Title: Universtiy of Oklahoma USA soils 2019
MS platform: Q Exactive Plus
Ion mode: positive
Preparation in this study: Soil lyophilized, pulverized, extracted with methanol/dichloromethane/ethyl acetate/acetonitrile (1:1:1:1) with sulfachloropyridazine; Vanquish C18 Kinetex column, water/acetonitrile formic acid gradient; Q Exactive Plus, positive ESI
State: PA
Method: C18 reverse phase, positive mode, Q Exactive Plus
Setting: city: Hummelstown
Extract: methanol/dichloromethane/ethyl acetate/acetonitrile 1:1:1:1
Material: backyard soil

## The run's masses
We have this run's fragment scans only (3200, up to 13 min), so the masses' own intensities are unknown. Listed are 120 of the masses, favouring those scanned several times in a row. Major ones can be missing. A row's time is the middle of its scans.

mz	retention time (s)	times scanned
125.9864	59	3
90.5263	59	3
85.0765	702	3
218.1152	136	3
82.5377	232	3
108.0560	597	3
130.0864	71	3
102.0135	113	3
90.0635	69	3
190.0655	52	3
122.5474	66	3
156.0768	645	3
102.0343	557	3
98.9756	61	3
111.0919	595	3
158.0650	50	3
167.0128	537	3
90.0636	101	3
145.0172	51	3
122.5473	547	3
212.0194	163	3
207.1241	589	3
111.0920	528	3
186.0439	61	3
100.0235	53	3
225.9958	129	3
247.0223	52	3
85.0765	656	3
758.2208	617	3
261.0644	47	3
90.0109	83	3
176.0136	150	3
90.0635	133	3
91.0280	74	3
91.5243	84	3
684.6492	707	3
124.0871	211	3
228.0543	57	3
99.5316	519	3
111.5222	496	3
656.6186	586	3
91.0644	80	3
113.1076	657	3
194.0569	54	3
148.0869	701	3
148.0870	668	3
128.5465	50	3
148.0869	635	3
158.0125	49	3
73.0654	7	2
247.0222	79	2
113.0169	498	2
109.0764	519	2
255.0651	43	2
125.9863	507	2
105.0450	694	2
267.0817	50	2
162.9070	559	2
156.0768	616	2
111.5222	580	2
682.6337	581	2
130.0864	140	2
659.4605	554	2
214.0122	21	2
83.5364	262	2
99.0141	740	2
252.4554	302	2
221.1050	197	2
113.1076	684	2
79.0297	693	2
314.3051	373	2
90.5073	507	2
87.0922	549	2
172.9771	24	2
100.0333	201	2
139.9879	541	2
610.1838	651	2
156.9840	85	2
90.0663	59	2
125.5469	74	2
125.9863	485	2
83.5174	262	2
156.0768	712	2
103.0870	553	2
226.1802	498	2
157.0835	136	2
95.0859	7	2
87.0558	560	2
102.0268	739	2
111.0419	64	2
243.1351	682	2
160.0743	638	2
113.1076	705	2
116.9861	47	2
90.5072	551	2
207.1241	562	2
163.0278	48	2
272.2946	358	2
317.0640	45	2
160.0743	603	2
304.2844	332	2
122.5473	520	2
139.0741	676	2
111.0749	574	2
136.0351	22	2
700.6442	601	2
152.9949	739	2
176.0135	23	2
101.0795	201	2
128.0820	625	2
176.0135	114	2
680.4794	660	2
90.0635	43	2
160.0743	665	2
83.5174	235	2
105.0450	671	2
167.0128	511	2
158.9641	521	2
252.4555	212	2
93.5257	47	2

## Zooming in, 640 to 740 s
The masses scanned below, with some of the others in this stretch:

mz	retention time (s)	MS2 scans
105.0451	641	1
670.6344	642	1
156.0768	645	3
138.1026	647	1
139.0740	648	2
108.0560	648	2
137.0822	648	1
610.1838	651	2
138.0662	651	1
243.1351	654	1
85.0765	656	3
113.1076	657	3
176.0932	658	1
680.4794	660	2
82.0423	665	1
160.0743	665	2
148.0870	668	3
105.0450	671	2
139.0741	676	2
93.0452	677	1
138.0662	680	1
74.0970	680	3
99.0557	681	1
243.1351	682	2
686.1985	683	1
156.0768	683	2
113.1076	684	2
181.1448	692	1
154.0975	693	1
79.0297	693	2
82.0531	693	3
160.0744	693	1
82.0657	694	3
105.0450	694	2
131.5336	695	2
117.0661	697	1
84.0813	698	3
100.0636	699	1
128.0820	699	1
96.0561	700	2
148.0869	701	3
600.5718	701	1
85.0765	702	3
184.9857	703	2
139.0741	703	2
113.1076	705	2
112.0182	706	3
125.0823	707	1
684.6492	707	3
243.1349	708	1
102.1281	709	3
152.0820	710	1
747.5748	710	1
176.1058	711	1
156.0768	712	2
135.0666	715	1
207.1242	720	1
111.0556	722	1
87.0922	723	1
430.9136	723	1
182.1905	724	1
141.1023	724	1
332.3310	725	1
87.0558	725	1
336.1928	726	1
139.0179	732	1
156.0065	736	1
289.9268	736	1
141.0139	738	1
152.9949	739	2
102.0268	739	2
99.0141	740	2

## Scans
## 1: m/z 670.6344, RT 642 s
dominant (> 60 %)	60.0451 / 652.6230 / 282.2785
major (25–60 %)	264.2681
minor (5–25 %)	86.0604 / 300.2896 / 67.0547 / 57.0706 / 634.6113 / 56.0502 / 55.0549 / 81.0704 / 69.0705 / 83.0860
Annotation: Ion C41H84NO5+, likely [M+H]+ of C41H83NO5; structure open. (p = 0.97). Likely class: Sphingolipids.
Peak assignments:
- 55.0549 C4H7+
- 56.0502 C3H6N+
- 57.0706 C4H9+
- 60.0451 C2H6NO+
- 67.0547 C5H7+
- 69.0705 C5H9+
- 81.0704 C6H9+
- 83.0860 C6H11+
- 86.0604 C4H8NO+
- 264.2681 C18H34N+
- 282.2785 C18H36NO+
- 300.2896 C18H38NO2+
- 634.6113 C41H80NO3+ loss of 2 H2O
- 652.6230 C41H82NO4+ loss of H2O

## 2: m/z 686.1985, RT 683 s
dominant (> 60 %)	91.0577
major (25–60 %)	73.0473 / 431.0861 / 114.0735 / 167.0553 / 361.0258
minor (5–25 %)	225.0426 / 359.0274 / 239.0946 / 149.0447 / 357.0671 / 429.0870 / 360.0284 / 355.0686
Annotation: No formula scored well. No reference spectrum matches.

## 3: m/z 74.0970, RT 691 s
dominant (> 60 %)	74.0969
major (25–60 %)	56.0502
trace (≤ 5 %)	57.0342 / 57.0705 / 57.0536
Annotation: Tentative composition C4H12N+.

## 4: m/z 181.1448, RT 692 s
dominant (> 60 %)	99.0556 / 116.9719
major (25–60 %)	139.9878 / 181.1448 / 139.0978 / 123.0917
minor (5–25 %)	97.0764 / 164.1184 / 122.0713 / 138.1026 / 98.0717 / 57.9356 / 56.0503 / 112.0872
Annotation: Tentative composition C9H17N4+.

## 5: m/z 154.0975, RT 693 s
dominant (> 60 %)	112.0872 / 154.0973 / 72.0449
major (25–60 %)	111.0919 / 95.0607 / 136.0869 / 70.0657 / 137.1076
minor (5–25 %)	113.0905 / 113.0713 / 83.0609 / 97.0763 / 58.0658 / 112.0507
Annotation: Ion C7H12N3O+, likely [M+H]+ of C7H11N3O; structure open. (p = 0.88).
Peak assignments:
- 58.0658 C3H8N+ loss of C4H4N2O
- 70.0657 C4H8N+ loss of C3H4N2O
- 72.0449 C3H6NO+ loss of C4H6N2
- 83.0609 C4H7N2+ loss of C3H5NO
- 95.0607 C5H7N2+ loss of C2H5NO
- 97.0763 C5H9N2+ loss of C2H3NO
- 111.0919 C6H11N2+ loss of HNCO
- 112.0507 C4H6N3O+ loss of C3H6
- 112.0872 C5H10N3+ loss of C2H2O
- 113.0713 C5H9N2O+ loss of C2H3N
- 136.0869 C7H10N3+ loss of H2O
- 154.0973 C7H12N3O+ precursor
Structure candidates for C7H11N3O [M+H]+, most likely first:
- 0.37 N-Acetylhistamine, CC(=O)NCCc1c[nH]cn1
- 0.63 not listed

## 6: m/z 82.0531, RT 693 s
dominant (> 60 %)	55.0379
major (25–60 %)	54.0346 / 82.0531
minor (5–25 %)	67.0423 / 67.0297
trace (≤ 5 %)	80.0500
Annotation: By mass alone: 67.0297 C3H3N2+, 54.0346 C3H4N+. No formula scored well. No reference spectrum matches.

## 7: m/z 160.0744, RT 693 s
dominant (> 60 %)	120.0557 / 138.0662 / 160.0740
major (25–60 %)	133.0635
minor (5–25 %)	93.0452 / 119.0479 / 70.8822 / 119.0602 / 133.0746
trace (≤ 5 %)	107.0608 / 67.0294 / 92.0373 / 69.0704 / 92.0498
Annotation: Losses from the precursor: HCN to 133.0635. By mass alone: 120.0557 C6H6N3+, 119.0602 C7H7N2+, 93.0452 C5H5N2+. No formula scored well. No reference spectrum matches.

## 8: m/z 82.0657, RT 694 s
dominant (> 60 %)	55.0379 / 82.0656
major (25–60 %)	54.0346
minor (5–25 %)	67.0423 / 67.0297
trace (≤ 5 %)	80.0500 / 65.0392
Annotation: Ion C5H8N+, likely [M+H]+ of C5H7N; structure open.

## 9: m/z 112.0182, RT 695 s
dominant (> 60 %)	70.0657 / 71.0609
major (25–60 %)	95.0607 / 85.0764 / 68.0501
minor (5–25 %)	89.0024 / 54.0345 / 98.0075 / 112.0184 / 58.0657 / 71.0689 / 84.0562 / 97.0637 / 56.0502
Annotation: No formula scored well. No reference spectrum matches.

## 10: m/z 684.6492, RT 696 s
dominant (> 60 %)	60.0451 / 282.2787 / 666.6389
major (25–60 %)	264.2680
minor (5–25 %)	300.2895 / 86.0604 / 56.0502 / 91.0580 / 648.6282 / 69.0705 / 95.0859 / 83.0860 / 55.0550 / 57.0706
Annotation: Ion C42H86NO5+, likely [M+H]+ of C42H85NO5; structure open. (p = 0.99).
Peak assignments:
- 55.0550 C4H7+
- 56.0502 C3H6N+
- 57.0706 C4H9+
- 60.0451 C2H6NO+
- 69.0705 C5H9+
- 83.0860 C6H11+
- 86.0604 C4H8NO+
- 95.0859 C7H11+
- 264.2680 C18H34N+
- 282.2787 C18H36NO+
- 300.2895 C18H38NO2+
- 648.6282 C42H82NO3+ loss of 2 H2O
- 666.6389 C42H84NO4+ loss of H2O

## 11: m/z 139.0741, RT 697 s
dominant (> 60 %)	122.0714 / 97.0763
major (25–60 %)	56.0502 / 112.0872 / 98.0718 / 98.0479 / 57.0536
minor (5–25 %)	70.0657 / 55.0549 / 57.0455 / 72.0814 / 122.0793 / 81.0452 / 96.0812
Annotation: By mass alone: 122.0714 C6H8N3+, 97.0763 C5H9N2+, 81.0452 C4H5N2+, 72.0814 C4H10N+, 70.0657 C4H8N+, 55.0549 C4H7+. Commonly read as 70.0657 (proline immonium), though other structures fit. No formula scored well. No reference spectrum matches.

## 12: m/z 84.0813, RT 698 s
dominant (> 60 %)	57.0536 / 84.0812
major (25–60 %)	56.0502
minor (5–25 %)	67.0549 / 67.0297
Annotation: Ion C5H10N+, likely [M+H]+ of C5H9N; structure open.

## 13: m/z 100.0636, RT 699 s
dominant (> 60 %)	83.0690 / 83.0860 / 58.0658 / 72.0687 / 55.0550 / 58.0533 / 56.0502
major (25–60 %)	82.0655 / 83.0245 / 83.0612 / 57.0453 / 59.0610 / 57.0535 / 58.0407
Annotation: Losses from the precursor: CO to 72.0687, C2H2O to 58.0533. By mass alone: 83.0612 C4H7N2+, 59.0610 C2H7N2+, 58.0658 C3H8N+, 57.0453 C2H5N2+, 56.0502 C3H6N+, 55.0550 C4H7+. No formula scored well. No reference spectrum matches.

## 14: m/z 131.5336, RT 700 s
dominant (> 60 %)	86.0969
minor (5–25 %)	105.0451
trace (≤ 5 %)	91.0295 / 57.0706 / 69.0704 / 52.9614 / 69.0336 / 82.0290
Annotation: No formula scored well. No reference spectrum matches.

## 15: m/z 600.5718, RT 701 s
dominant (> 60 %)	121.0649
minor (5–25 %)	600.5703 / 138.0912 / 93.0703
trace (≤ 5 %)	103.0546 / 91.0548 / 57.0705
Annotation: Composition C40H74NO2+; not identified further. (p = 1.00). Likely class: Phenols.
Peak assignments:
- 91.0548 C7H7+
- 93.0703 C7H9+
- 103.0546 C8H7+
- 121.0649 C8H9O+
- 138.0912 C8H12NO+
- 600.5703 C40H74NO2+ precursor

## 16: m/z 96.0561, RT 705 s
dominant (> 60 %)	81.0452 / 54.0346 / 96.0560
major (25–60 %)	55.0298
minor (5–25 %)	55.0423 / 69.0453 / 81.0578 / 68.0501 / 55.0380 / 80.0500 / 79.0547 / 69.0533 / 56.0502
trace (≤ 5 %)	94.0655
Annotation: Tentative composition C4H6N3+.

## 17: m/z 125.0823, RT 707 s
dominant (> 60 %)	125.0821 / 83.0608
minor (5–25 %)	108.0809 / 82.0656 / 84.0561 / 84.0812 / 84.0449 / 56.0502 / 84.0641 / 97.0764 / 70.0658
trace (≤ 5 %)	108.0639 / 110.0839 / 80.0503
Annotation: Tentative formulas, best first: C5H9N4+, score 0.72. Top candidate: [M+H]+ of C5H8N4. If C5H9N4+: peaks explained: 84.0561 C3H6N3+, 83.0608 C4H7N2+, 70.0658 C4H8N+, 56.0502 C3H6N+. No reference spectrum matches.

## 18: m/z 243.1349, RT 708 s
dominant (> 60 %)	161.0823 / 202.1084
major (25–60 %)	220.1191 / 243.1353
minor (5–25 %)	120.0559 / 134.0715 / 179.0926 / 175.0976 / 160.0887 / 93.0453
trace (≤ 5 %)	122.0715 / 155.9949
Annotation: By mass alone: 134.0715 C7H8N3+, 93.0453 C5H5N2+. No formula scored well. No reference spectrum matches.

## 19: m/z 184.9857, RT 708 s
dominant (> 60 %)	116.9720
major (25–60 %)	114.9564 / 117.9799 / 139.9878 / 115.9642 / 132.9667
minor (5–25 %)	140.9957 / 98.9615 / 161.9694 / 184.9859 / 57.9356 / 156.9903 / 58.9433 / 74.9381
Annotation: Likely inorganic or metal-containing ion. (p = 0.80)

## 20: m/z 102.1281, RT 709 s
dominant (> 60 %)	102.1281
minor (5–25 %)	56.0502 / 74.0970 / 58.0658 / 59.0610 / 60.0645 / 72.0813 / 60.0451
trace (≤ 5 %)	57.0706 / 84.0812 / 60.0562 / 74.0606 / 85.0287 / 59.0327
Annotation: Composition C6H16N+; not identified further.

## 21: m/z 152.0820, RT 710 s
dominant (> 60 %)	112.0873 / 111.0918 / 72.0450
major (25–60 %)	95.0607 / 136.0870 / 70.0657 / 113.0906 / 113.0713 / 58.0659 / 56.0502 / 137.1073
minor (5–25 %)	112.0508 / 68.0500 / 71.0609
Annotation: Tentative composition C7H10N3O+. (p = 0.82).
Peak assignments:
- 56.0502 C3H6N+ loss of C4H4N2O
- 58.0659 C3H8N+ loss of C4H2N2O
- 68.0500 C4H6N+ loss of C3H4N2O
- 70.0657 C4H8N+ loss of C3H2N2O
- 71.0609 C3H7N2+ loss of C4H3NO
- 72.0450 C3H6NO+ loss of C4H4N2
- 95.0607 C5H7N2+ loss of C2H3NO
- 112.0508 C4H6N3O+ loss of C3H4
- 113.0713 C5H9N2O+ loss of C2HN

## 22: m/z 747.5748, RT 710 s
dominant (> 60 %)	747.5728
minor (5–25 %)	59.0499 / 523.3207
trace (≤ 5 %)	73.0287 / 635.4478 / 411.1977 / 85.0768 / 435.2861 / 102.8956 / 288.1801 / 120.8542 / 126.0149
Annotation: By mass alone: 85.0768 C4H9N2+, 73.0287 C3H5O2+, 59.0499 C3H7O+. Tentative formulas, best first: C40H79N2O10+, score 0.10. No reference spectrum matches.

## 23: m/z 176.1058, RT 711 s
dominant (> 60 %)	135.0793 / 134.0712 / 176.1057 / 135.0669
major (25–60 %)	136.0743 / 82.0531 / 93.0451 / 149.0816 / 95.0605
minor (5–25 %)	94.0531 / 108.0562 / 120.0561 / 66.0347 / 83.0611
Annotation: By mass alone: 134.0712 C7H8N3+, 66.0347 C4H4N+. No formula scored well. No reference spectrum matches.

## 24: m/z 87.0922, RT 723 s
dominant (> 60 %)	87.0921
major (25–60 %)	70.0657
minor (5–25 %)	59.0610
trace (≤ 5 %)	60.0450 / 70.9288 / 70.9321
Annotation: Composition C4H11N2+; not identified further. (p = 0.92).
Peak assignments:
- 59.0610 C2H7N2+ loss of C2H4
- 70.0657 C4H8N+ loss of NH3
- 87.0921 C4H11N2+ precursor

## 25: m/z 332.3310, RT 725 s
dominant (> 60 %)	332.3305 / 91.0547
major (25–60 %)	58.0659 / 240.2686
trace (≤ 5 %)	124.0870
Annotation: Composition C23H42N+; not identified further. (p = 1.00). Likely class: Benzene and substituted derivatives.
Peak assignments:
- 58.0659 C3H8N+
- 91.0547 C7H7+
- 240.2686 C16H34N+ loss of C7H8
- 332.3305 C23H42N+ precursor

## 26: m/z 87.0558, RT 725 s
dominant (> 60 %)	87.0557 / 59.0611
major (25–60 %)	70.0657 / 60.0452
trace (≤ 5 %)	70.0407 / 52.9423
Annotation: Ion C3H7N2O+, likely [M+H]+ of C3H6N2O; structure open. (p = 0.94). Likely class: Carboxylic acids and derivatives.
Peak assignments:
- 59.0611 C2H7N2+ loss of CO
- 60.0452 C2H6NO+ loss of HCN
- 87.0557 C3H7N2O+ precursor
Structure candidates for C3H6N2O [M+H]+, most likely first:
- 0.36 N-methanimidoyl-N-methylformamide, CN(C=N)C=O
- 0.07 3-aminoazetidin-2-one, NC1CNC1=O
- 0.05 N-(methyliminomethyl)formamide, CN=CNC=O
- 0.52 not listed

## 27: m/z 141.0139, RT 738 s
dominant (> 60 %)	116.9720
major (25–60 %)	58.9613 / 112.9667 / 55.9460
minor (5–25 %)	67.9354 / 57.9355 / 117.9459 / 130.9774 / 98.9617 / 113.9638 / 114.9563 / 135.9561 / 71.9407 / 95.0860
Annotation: Likely inorganic or metal-containing ion. (p = 0.80)

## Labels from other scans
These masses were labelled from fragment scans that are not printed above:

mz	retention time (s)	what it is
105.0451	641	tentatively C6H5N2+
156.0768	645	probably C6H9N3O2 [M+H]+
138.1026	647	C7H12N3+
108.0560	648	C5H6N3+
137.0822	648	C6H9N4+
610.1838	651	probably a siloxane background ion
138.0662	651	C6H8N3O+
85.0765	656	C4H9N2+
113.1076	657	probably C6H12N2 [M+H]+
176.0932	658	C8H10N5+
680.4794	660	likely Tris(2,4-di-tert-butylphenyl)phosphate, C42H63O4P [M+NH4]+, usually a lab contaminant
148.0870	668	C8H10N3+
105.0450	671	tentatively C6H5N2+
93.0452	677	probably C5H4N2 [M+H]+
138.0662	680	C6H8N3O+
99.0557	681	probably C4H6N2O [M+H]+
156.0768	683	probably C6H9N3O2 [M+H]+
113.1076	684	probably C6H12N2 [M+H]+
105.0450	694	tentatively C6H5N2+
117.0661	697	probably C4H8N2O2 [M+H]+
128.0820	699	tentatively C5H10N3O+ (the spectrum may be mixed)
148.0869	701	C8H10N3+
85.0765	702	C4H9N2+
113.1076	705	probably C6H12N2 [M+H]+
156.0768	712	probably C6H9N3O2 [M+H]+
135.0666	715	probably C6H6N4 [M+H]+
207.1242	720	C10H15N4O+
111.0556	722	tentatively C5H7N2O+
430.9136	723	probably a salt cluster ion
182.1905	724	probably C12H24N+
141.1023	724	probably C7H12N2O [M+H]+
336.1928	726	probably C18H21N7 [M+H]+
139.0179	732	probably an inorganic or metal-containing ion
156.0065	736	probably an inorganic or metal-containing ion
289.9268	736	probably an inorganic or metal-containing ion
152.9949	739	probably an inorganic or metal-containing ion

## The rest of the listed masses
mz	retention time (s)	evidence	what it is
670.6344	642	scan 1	probably C41H83NO5 [M+H]+
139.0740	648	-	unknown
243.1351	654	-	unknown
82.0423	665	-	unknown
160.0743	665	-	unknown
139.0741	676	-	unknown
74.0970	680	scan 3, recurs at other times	tentatively C4H12N+ (perhaps background, or a peak's tail)
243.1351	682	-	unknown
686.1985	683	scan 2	unknown
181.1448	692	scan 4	tentatively C9H17N4+
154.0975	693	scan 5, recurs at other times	probably C7H11N3O [M+H]+ (perhaps background, or a peak's tail)
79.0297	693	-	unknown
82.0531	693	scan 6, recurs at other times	unknown (perhaps background, or a peak's tail)
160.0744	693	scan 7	unknown
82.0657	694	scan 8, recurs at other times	probably C5H7N [M+H]+ (perhaps background, or a peak's tail)
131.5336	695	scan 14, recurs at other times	unknown (perhaps background, or a peak's tail)
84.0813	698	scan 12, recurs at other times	probably C5H9N [M+H]+ (perhaps background, or a peak's tail)
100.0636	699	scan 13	unknown
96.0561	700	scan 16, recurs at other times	tentatively C4H6N3+ (perhaps background, or a peak's tail)
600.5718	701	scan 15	C40H74NO2+
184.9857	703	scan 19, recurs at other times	probably an inorganic or metal-containing ion (perhaps background, or a peak's tail)
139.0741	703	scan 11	unknown
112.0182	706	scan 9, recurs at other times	unknown (perhaps background, or a peak's tail)
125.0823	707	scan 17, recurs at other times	unknown (perhaps background, or a peak's tail)
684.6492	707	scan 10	probably C42H85NO5 [M+H]+
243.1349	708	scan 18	unknown
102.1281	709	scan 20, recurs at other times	probably C6H16N+ (perhaps background, or a peak's tail)
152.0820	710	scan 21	tentatively C7H10N3O+
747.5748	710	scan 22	unknown
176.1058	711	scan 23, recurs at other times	unknown (perhaps background, or a peak's tail)
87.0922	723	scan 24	C4H11N2+
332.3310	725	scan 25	C23H42N+
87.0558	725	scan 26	probably C3H6N2O [M+H]+
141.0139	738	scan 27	probably an inorganic or metal-containing ion
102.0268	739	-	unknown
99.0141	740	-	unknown